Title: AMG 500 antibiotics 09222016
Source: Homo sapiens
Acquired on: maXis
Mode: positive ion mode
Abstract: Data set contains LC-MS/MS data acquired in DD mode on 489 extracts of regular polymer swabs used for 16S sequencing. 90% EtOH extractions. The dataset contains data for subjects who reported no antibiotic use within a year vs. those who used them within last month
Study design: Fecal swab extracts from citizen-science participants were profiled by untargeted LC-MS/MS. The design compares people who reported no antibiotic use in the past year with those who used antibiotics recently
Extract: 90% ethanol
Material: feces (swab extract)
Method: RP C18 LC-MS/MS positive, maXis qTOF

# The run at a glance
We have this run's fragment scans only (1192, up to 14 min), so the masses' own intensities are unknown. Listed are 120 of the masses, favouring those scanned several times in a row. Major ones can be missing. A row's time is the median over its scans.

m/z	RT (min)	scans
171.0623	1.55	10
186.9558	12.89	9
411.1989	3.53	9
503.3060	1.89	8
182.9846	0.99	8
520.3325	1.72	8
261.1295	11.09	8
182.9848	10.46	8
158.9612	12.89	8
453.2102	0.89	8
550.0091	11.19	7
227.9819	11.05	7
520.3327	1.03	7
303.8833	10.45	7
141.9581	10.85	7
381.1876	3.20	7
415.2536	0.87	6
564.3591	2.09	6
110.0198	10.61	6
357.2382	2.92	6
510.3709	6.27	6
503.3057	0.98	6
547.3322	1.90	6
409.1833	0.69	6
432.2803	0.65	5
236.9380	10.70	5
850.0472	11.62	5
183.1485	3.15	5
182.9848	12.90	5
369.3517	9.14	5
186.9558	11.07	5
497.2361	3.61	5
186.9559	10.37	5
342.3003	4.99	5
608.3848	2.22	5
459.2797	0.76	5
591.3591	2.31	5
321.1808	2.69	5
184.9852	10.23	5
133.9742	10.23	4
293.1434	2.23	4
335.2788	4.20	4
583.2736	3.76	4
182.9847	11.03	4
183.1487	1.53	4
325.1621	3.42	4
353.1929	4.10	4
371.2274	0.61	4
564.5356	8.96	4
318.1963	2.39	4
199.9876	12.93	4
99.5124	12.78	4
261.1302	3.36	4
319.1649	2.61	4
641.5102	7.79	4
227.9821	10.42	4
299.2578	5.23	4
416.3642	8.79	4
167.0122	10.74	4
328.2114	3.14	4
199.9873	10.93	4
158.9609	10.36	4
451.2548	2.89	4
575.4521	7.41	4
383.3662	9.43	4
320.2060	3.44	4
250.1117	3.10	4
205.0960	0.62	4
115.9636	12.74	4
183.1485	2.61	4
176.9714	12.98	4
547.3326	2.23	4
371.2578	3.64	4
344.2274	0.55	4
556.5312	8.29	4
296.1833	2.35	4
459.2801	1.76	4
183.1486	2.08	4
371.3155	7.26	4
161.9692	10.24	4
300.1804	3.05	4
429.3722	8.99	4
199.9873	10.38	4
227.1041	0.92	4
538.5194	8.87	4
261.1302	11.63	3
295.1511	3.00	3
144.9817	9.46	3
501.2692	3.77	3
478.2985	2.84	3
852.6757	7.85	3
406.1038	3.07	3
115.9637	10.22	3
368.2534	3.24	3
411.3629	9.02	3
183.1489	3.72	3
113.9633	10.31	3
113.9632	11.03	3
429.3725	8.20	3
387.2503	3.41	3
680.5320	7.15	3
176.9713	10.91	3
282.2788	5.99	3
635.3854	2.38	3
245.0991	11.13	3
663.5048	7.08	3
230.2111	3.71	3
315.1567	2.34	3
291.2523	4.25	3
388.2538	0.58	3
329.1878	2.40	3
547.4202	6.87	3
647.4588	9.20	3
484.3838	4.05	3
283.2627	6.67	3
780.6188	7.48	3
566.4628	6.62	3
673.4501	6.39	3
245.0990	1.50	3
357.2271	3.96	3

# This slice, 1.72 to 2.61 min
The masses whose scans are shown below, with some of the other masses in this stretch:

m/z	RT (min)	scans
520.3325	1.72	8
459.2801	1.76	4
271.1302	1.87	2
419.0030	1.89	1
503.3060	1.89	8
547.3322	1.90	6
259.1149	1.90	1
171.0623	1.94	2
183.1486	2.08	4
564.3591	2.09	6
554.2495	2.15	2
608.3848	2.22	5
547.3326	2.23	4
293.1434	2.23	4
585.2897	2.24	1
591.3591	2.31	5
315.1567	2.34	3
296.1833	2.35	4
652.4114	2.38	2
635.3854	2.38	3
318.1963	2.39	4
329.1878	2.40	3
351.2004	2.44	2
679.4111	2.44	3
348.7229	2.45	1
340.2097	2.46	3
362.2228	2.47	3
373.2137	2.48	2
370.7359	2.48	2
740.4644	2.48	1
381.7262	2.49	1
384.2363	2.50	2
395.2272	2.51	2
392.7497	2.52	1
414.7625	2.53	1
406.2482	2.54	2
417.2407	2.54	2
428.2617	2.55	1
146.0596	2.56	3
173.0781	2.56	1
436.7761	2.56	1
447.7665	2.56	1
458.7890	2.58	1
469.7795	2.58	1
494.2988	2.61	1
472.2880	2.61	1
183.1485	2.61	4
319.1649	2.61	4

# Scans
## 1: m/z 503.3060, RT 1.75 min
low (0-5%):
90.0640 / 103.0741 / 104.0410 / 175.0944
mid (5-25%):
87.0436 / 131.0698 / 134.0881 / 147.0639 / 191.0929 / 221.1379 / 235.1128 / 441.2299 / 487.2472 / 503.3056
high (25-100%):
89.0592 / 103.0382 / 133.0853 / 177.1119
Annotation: Formula C22H46O12, ion [M+H]+. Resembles undecaethylene glycol (OCCOCCOCCOCCOCCOCCOCCOCCOCCOCCOCCO) but not peak for peak; possibly an isomer. Compound class: Organooxygen compounds.
Peaks:
503.3056 C22H47O12+ precursor
221.1379 C10H21O5+
177.1119 C8H17O4+
133.0853 C6H13O3+
131.0698 C6H11O3+
89.0592 C4H9O2+
87.0436 C4H7O2+

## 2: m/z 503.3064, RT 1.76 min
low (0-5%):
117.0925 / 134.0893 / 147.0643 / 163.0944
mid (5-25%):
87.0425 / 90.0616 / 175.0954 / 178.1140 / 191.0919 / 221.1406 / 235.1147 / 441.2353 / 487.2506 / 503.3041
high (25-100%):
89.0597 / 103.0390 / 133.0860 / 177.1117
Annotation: [M+H]+ of C22H46O12. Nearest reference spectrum undecaethylene glycol, C(COCCOCCOCCOCCOCCO)OCCOCCOCCOCCOCCO; the fit is partial, so an isomer is as likely. Class: Organooxygen compounds.
Peaks:
503.3041 C22H47O12+ precursor
177.1117 C8H17O4+
175.0954 C8H15O4+
133.0860 C6H13O3+
89.0597 C4H9O2+

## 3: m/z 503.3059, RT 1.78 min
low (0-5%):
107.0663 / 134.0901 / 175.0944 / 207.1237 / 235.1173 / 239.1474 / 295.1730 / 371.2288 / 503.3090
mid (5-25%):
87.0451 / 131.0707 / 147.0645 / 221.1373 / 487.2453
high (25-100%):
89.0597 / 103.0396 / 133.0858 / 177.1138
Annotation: Best structure, with high confidence: undecaethylene glycol, OCCOCCOCCOCCOCCOCCOCCOCCOCCOCCOCCO (C22H46O12, [M+H]+). (p = 0.93). Likely class: Organooxygen compounds.
Chance of each structure for C22H46O12 [M+H]+:
undecaethylene glycol, OCCOCCOCCOCCOCCOCCOCCOCCOCCOCCOCCO: 93%
other: 7%
Peaks:
503.3090 C22H47O12+ precursor
221.1373 C10H21O5+ from *CCOCCOCCOCCOCCO
147.0645 C6H11O4+
133.0858 C6H13O3+ from *CCOCCOCCO
131.0707 C6H11O3+
103.0396 C4H7O3+
89.0597 C4H9O2+ from *CCOCCO

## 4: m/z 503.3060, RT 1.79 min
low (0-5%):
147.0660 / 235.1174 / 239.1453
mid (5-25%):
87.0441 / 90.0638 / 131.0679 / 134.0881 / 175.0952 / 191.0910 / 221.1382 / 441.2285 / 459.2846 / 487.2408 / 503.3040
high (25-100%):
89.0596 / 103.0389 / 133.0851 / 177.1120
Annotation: Level 2: undecaethylene glycol | C22H46O12 | [M+H]+ | OCCOCCOCCOCCOCCOCCOCCOCCOCCOCCOCCO. Belongs to Organic oxygen compounds > Organooxygen compounds.
Peaks:
503.3040 C22H47O12+ precursor
221.1382 C10H21O5+ from *CCOCCOCCOCCOCCO
177.1120 C8H17O4+ from *CCOCCOCCOCCO
175.0952 C8H15O4+
133.0851 C6H13O3+ from *CCOCCOCCO
89.0596 C4H9O2+ from *CCOCCO
87.0441 C4H7O2+

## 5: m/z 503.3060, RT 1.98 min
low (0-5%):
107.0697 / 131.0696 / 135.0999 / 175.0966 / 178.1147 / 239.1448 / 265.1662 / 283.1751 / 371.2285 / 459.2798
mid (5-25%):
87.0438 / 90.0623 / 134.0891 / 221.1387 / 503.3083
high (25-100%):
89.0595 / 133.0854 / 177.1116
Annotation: undecaethylene glycol, C22H46O12, [M+H]+, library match (level 2). SMILES O(CCO)CCOCCOCCOCCOCCOCCOCCOCCOCCOCCO. Class: Organooxygen compounds.
Peaks:
503.3083 C22H47O12+ precursor
283.1751 C12H27O7+ from *OCCOCCOCCOCCOCCOCCO
221.1387 C10H21O5+ from *CCOCCOCCOCCOCCO
177.1116 C8H17O4+ from *CCOCCOCCOCCO
175.0966 C8H15O4+
133.0854 C6H13O3+ from *CCOCCOCCO
131.0696 C6H11O3+
107.0697 C4H11O3+ from *OCCOCCO
89.0595 C4H9O2+ from *CCOCCO
87.0438 C4H7O2+

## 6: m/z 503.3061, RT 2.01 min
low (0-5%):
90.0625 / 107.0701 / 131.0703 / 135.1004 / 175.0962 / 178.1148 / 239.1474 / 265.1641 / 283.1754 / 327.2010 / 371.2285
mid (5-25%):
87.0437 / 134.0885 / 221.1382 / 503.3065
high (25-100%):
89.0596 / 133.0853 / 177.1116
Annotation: [M+H]+ of undecaethylene glycol (C22H46O12); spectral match. OCCOCCOCCOCCOCCOCCOCCOCCOCCOCCOCCO A positional isomer or stereoisomer could give the same spectrum. Compound class: Organic oxygen compounds / Organooxygen compounds.
Peaks:
503.3065 C22H47O12+ precursor
327.2010 C14H31O8+ from *OCCOCCOCCOCCOCCOCCOCCO
283.1754 C12H27O7+ from *OCCOCCOCCOCCOCCOCCO
265.1641 C12H25O6+ from *CCOCCOCCOCCOCCOCCO
239.1474 C10H23O6+ from *OCCOCCOCCOCCOCCO
221.1382 C10H21O5+ from *CCOCCOCCOCCOCCO
177.1116 C8H17O4+ from *CCOCCOCCOCCO
175.0962 C8H15O4+
135.1004 C6H15O3+ from *CCOCCOCCO
133.0853 C6H13O3+ from *CCOCCOCCO
131.0703 C6H11O3+
107.0701 C4H11O3+ from *OCCOCCO
89.0596 C4H9O2+ from *CCOCCO
87.0437 C4H7O2+

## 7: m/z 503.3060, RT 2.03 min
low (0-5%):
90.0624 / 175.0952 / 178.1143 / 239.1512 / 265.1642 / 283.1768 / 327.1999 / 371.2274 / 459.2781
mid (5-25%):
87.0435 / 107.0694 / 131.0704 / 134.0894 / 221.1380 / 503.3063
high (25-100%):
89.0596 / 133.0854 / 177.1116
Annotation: [M+H]+ of undecaethylene glycol (C22H46O12); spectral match. OCCOCCOCCOCCOCCOCCOCCOCCOCCOCCOCCO. Compound class: Organooxygen compounds.
Peaks:
503.3063 C22H47O12+ precursor
327.1999 C14H31O8+ from *OCCOCCOCCOCCOCCOCCOCCO
265.1642 C12H25O6+ from *CCOCCOCCOCCOCCOCCO
221.1380 C10H21O5+ from *CCOCCOCCOCCOCCO
177.1116 C8H17O4+ from *CCOCCOCCOCCO
175.0952 C8H15O4+
133.0854 C6H13O3+ from *CCOCCOCCO
131.0704 C6H11O3+
107.0694 C4H11O3+ from *OCCOCCO
89.0596 C4H9O2+ from *CCOCCO
87.0435 C4H7O2+

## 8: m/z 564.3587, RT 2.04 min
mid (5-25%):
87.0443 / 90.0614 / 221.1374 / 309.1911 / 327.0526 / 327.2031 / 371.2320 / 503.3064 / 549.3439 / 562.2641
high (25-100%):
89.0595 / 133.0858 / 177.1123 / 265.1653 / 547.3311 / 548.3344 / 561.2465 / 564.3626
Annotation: Composition C24H54NO13+; not identified further. (p = 1.00). Likely class: Organooxygen compounds.
Peaks:
564.3626 C24H54NO13+ precursor
547.3311 C24H51O13+ (loss of NH3)
503.3064 C22H47O12+ (loss of C2H7NO)
309.1911 C14H29O7+
265.1653 C15H23NO3+•
221.1374 C10H21O5+
177.1123 C8H17O4+
133.0858 C6H13O3+
89.0595 C4H9O2+
87.0443 C4H7O2+

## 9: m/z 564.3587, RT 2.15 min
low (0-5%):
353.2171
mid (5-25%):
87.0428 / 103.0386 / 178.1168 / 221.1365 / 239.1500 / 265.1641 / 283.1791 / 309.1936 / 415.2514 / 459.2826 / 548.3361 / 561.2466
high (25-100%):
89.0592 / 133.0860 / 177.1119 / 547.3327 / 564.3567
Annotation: Tentative: dodecaethylene glycol (C24H50O13, [M+NH4]+), C(COCCOCCOCCOCCOCCOCCOCCOCCOCCOCCO)OCCO, or a close isomer. Belongs to Organic oxygen compounds > Organooxygen compounds.
Peaks:
564.3567 C24H54NO13+ precursor
547.3327 C24H51O13+ (loss of NH3)
265.1641 C12H25O6+
177.1119 C8H17O4+
133.0860 C6H13O3+
89.0592 C4H9O2+
87.0428 C4H7O2+

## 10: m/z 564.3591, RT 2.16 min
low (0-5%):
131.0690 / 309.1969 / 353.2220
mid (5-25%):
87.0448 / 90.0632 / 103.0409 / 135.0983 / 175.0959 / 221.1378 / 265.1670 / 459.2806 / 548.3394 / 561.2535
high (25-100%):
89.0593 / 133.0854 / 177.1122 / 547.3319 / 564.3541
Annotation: Level 3: C24H50O13 | [M+NH4]+ | dodecaethylene glycol or isomer | OCCOCCOCCOCCOCCOCCOCCOCCOCCOCCOCCOCCO. Class: Organic oxygen compounds / Organooxygen compounds.
Peaks:
564.3541 C24H54NO13+ precursor
547.3319 C24H51O13+ (loss of NH3)
221.1378 C10H21O5+
177.1122 C8H17O4+
175.0959 C8H15O4+
133.0854 C6H13O3+
131.0690 C6H11O3+
89.0593 C4H9O2+
87.0448 C4H7O2+

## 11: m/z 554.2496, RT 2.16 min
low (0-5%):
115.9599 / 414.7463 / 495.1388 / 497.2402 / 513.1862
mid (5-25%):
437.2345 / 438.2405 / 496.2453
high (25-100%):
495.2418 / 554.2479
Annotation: Formula C28H30F3N7O2 ([M+H]+), rings plus double bonds: 16. No structure assigned.
Peaks:
554.2479 C28H31F3N7O2+ precursor
495.2418 C27H31F2N5O2+•
437.2345 C25H30FN4O2+

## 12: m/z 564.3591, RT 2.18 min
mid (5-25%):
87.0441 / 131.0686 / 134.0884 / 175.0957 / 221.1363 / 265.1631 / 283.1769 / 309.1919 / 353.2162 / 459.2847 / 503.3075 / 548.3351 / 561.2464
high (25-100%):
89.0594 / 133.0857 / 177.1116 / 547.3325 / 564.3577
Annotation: Level 3: C24H50O13 | [M+NH4]+ | dodecaethylene glycol or isomer | OCCOCCOCCOCCOCCOCCOCCOCCOCCOCCOCCOCCO. Class: Organic oxygen compounds / Organooxygen compounds.
Peaks:
564.3577 C24H54NO13+ precursor
547.3325 C24H51O13+ (loss of NH3)
265.1631 C12H25O6+
177.1116 C8H17O4+
175.0957 C8H15O4+
133.0857 C6H13O3+
89.0594 C4H9O2+
87.0441 C4H7O2+

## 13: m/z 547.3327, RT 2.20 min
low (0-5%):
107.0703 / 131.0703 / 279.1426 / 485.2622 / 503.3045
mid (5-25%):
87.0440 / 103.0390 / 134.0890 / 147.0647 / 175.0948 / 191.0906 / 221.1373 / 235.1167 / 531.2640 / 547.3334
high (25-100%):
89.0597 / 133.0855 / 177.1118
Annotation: Composition C24H51O13+; not identified further. (p = 0.99). Likely class: Organooxygen compounds.
Peaks:
547.3334 C24H51O13+ precursor
235.1167 C10H19O6+
221.1373 C10H21O5+
191.0906 C8H15O5+
177.1118 C8H17O4+
147.0647 C6H11O4+
133.0855 C6H13O3+
131.0703 C6H11O3+
107.0703 C4H11O3+
103.0390 C4H7O3+
89.0597 C4H9O2+
87.0440 C4H7O2+

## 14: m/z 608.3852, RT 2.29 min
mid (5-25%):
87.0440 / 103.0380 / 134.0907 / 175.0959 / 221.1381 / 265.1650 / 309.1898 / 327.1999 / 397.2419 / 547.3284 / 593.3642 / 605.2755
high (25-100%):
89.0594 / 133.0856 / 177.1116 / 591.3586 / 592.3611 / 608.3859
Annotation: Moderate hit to HO-PEG13-OH, OCCOCCOCCOCCOCCOCCOCCOCCOCCOCCOCCOCCOCCO; C26H54O14 as [M+NH4]+. The formula is firmer than the structure.
Peaks:
608.3859 C26H58NO14+ precursor
309.1898 C14H29O7+
265.1650 C12H25O6+
221.1381 C10H21O5+
177.1116 C8H17O4+
133.0856 C6H13O3+
89.0594 C4H9O2+
87.0440 C4H7O2+

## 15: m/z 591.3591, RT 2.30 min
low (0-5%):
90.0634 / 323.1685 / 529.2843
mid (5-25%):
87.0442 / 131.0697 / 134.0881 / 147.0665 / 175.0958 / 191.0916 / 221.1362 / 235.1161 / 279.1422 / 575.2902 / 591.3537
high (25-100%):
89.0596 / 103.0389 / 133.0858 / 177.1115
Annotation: Formula C26H54O14, ion [M+H]+. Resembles HO-PEG13-OH (OCCOCCOCCOCCOCCOCCOCCOCCOCCOCCOCCOCCOCCO) but not peak for peak; possibly an isomer.
Peaks:
591.3537 C26H55O14+ precursor
177.1115 C8H17O4+
175.0958 C8H15O4+
133.0858 C6H13O3+
131.0697 C6H11O3+
89.0596 C4H9O2+
87.0442 C4H7O2+

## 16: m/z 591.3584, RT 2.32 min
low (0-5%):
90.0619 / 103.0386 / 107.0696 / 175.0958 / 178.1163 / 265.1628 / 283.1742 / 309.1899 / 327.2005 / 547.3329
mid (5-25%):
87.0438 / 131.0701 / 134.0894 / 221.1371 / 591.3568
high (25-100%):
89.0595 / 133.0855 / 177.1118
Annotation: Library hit: HO-PEG13-OH; C26H54O14; [M+H]+; OCCOCCOCCOCCOCCOCCOCCOCCOCCOCCOCCOCCOCCO.
Peaks:
591.3568 C26H55O14+ precursor
265.1628 C12H25O6+ from *CCOCCOCCOCCOCCOCCO
221.1371 C10H21O5+ from *CCOCCOCCOCCOCCO
177.1118 C8H17O4+ from *CCOCCOCCOCCO
175.0958 C8H15O4+
133.0855 C6H13O3+ from *CCOCCOCCO
131.0701 C6H11O3+
89.0595 C4H9O2+ from *CCOCCO
87.0438 C4H7O2+

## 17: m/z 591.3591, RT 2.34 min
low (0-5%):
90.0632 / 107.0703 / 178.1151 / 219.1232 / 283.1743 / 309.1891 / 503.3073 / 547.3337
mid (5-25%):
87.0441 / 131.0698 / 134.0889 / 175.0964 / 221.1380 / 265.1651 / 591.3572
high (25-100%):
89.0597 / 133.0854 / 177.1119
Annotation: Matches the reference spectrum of HO-PEG13-OH. Formula C26H54O14, ion [M+H]+, structure OCCOCCOCCOCCOCCOCCOCCOCCOCCOCCOCCOCCOCCO.
Peaks:
591.3572 C26H55O14+ precursor
265.1651 C12H25O6+ from *CCOCCOCCOCCOCCOCCO
221.1380 C10H21O5+ from *CCOCCOCCOCCOCCO
177.1119 C8H17O4+ from *CCOCCOCCOCCO
175.0964 C8H15O4+
133.0854 C6H13O3+ from *CCOCCOCCO
131.0698 C6H11O3+
89.0597 C4H9O2+ from *CCOCCO
87.0441 C4H7O2+

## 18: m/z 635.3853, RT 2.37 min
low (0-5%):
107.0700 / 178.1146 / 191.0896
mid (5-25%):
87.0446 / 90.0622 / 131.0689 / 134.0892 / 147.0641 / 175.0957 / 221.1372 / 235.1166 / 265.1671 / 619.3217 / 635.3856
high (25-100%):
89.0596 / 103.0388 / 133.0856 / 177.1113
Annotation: Composition C28H59O15+; not identified further. (p = 1.00). Likely class: Organooxygen compounds.
Peaks:
635.3856 C28H59O15+ precursor
235.1166 C10H19O6+
221.1372 C10H21O5+
177.1113 C8H17O4+
175.0957 C8H15O4+
147.0641 C6H11O4+
133.0856 C6H13O3+
131.0689 C6H11O3+
107.0700 C4H11O3+
103.0388 C4H7O3+
89.0596 C4H9O2+
87.0446 C4H7O2+

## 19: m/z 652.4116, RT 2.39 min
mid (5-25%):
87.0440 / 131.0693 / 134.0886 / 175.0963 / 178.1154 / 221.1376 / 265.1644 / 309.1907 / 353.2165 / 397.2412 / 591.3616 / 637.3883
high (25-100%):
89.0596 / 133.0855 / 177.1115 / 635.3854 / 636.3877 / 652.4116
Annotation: [M+NH4]+ of C28H58O15. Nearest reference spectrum HO-PEG14-OH, OCCOCCOCCOCCOCCOCCOCCOCCOCCOCCOCCOCCOCCOCCO; the fit is partial, so an isomer is as likely.
Peaks:
652.4116 C28H62NO15+ precursor
635.3854 C28H59O15+ (loss of NH3)
353.2165 C16H33O8+
221.1376 C10H21O5+
177.1115 C8H17O4+
175.0963 C8H15O4+
133.0855 C6H13O3+
131.0693 C6H11O3+
89.0596 C4H9O2+
87.0440 C4H7O2+

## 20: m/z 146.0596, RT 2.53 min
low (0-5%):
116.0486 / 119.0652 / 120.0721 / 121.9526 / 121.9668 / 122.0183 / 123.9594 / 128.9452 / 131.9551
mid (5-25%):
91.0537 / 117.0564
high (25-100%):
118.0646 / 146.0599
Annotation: Composition C9H8NO+; not identified further. (p = 1.00).
Peaks:
146.0599 C9H8NO+ precursor
118.0646 C8H8N+ (loss of CO)
117.0564 C8H7N+•
91.0537 C7H7+ (loss of C2HNO)

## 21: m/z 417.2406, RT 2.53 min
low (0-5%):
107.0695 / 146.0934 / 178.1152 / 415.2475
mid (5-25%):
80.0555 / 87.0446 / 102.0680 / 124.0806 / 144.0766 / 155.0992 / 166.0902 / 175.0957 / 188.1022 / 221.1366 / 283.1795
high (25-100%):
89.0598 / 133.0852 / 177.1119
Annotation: Reads as magnesium adduct ion (MgC13H37N4O9+). (p = 0.59)

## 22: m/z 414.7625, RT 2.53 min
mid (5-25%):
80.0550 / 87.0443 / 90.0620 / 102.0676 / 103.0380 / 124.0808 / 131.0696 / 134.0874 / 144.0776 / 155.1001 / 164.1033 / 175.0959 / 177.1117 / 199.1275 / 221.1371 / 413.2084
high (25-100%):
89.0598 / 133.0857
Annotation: Small ions: 133.0857 C6H13O3+, 103.0380 C4H7O3+, 89.0598 C4H9O2+, 87.0443 C4H7O2+.

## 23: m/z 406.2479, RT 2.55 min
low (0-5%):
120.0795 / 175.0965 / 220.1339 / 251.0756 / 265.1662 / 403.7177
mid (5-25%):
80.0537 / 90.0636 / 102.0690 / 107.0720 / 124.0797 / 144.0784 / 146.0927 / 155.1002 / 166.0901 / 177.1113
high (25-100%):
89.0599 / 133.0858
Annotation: Small ions: 133.0858 C6H13O3+, 89.0599 C4H9O2+.

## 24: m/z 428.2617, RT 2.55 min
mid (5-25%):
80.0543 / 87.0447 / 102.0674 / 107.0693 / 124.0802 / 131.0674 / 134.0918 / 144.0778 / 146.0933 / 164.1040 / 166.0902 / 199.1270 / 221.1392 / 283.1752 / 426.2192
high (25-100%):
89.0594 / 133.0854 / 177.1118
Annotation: Best ion formula, uncertain: C22H38NO7+. A better scan would help confirm this. (p = 0.51).
Peaks:
283.1752 C12H27O7+
177.1118 C8H17O4+
133.0854 C6H13O3+
107.0693 C4H11O3+
89.0594 C4H9O2+
87.0447 C4H7O2+

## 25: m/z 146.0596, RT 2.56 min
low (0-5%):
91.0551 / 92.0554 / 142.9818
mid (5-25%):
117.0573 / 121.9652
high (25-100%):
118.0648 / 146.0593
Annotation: Composition C9H8NO+; not identified further. (p = 1.00).
Peaks:
146.0593 C9H8NO+ precursor
118.0648 C8H8N+ (loss of CO)
117.0573 C8H7N+•

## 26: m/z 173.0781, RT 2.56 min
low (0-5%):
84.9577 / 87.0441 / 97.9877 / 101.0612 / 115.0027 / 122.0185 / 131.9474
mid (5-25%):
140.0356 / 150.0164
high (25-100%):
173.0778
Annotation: Best ion formula, uncertain: C6H14NaO4+. Another ion of the same compound would help confirm this.

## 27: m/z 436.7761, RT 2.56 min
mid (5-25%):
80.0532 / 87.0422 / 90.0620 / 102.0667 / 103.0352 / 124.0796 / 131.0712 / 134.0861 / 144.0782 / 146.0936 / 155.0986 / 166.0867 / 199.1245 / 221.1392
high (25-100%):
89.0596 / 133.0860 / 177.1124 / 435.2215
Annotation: Small ions: 133.0860 C6H13O3+, 89.0596 C4H9O2+.

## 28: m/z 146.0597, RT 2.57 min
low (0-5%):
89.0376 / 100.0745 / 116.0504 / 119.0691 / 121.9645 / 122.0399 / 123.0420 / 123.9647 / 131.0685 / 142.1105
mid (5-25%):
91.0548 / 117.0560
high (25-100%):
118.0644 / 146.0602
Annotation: Composition C9H8NO+; not identified further. A better scan would help confirm this. (p = 0.96).
Peaks:
146.0602 C9H8NO+ precursor
118.0644 C8H8N+ (loss of CO)
117.0560 C8H7N+•
91.0548 C7H7+ (loss of C2HNO)

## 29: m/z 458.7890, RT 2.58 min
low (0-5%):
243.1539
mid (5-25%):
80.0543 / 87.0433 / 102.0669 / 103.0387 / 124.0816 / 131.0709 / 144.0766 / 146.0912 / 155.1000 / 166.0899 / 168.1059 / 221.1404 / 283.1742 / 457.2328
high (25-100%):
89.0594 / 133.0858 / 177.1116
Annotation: Small ions: 133.0858 C6H13O3+, 103.0387 C4H7O3+, 89.0594 C4H9O2+, 87.0433 C4H7O2+.

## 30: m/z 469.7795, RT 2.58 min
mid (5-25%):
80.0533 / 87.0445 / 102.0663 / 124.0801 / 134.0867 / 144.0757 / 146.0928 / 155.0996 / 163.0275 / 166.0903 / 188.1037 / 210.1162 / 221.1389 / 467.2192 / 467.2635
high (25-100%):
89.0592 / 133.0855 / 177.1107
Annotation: Small ions: 144.0757 C5H10N3O2+, 133.0855 C6H13O3+, 89.0592 C4H9O2+, 87.0445 C4H7O2+.

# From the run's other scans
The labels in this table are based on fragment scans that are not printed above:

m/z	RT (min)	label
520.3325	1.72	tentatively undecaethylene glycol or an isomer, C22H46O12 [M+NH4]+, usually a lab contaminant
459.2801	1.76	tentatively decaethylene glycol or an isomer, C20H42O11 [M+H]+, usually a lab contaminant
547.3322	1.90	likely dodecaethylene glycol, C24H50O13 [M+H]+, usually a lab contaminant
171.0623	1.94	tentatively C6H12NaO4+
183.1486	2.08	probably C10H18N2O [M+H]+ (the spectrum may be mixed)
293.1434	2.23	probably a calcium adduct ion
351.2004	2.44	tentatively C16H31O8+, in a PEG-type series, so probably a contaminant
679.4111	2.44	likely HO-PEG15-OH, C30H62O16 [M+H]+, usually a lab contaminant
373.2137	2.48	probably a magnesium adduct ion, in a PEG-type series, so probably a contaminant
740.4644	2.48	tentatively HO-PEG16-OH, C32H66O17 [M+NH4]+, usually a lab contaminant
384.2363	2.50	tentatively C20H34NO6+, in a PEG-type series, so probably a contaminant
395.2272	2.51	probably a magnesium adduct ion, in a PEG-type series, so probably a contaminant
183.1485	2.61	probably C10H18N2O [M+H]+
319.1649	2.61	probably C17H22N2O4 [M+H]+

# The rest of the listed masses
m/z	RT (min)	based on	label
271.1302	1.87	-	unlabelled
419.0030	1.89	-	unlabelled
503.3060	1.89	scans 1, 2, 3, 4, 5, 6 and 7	undecaethylene glycol, C22H46O12 [M+H]+, usually a lab contaminant
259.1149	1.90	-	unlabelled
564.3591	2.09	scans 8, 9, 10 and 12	tentatively dodecaethylene glycol or an isomer, C24H50O13 [M+NH4]+, usually a lab contaminant
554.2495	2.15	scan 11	probably C28H30F3N7O2 [M+H]+
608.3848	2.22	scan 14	tentatively HO-PEG13-OH or an isomer, C26H54O14 [M+NH4]+, usually a lab contaminant
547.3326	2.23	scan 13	C24H51O13+, in a PEG-type series, so probably a contaminant
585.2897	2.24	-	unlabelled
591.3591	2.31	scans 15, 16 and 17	putatively HO-PEG13-OH, C26H54O14 [M+H]+, usually a lab contaminant
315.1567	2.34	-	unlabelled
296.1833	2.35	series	likely an ethoxylated polymer, one of a series 44.026 Da apart in neutral mass
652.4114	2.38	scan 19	tentatively HO-PEG14-OH or an isomer, C28H58O15 [M+NH4]+, usually a lab contaminant
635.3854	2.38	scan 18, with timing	probably [M+H]+ of the molecule that gives 652.4114 (tentatively HO-PEG14-OH or an isomer), usually a lab contaminant
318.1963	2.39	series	likely an ethoxylated polymer, one of a series 44.026 Da apart in neutral mass
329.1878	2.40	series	likely an ethoxylated polymer, one of a series 44.026 Da apart in neutral mass
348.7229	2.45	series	likely an ethoxylated polymer, one of a series 44.026 Da apart in neutral mass
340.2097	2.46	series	likely an ethoxylated polymer, one of a series 44.026 Da apart in neutral mass
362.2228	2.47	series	likely an ethoxylated polymer, one of a series 44.026 Da apart in neutral mass
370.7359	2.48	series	likely an ethoxylated polymer, one of a series 44.026 Da apart in neutral mass
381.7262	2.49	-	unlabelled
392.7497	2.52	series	likely an ethoxylated polymer, one of a series 44.026 Da apart in neutral mass
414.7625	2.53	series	likely an ethoxylated polymer, one of a series 44.026 Da apart in neutral mass
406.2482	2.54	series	likely an ethoxylated polymer, one of a series 44.026 Da apart in neutral mass
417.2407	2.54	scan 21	probably a magnesium adduct ion, in a PEG-type series, so probably a contaminant
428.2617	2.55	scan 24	tentatively C22H38NO7+, in a PEG-type series, so probably a contaminant
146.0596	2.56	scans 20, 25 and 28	C9H8NO+
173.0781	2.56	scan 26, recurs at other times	tentatively C6H14NaO4+ (perhaps background, or a peak's tail)
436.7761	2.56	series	likely an ethoxylated polymer, one of a series 44.026 Da apart in neutral mass
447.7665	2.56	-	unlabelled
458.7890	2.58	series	likely an ethoxylated polymer, one of a series 44.026 Da apart in neutral mass
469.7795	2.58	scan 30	unlabelled
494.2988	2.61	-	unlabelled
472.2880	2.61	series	likely an ethoxylated polymer, one of a series 44.026 Da apart in neutral mass

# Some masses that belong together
- At 2.38 min, 2 masses probably come from one molecule, tentatively HO-PEG14-OH or an isomer (C28H58O15), usually a lab contaminant: 652.4114 [M+NH4]+ and 635.3854 [M+H]+.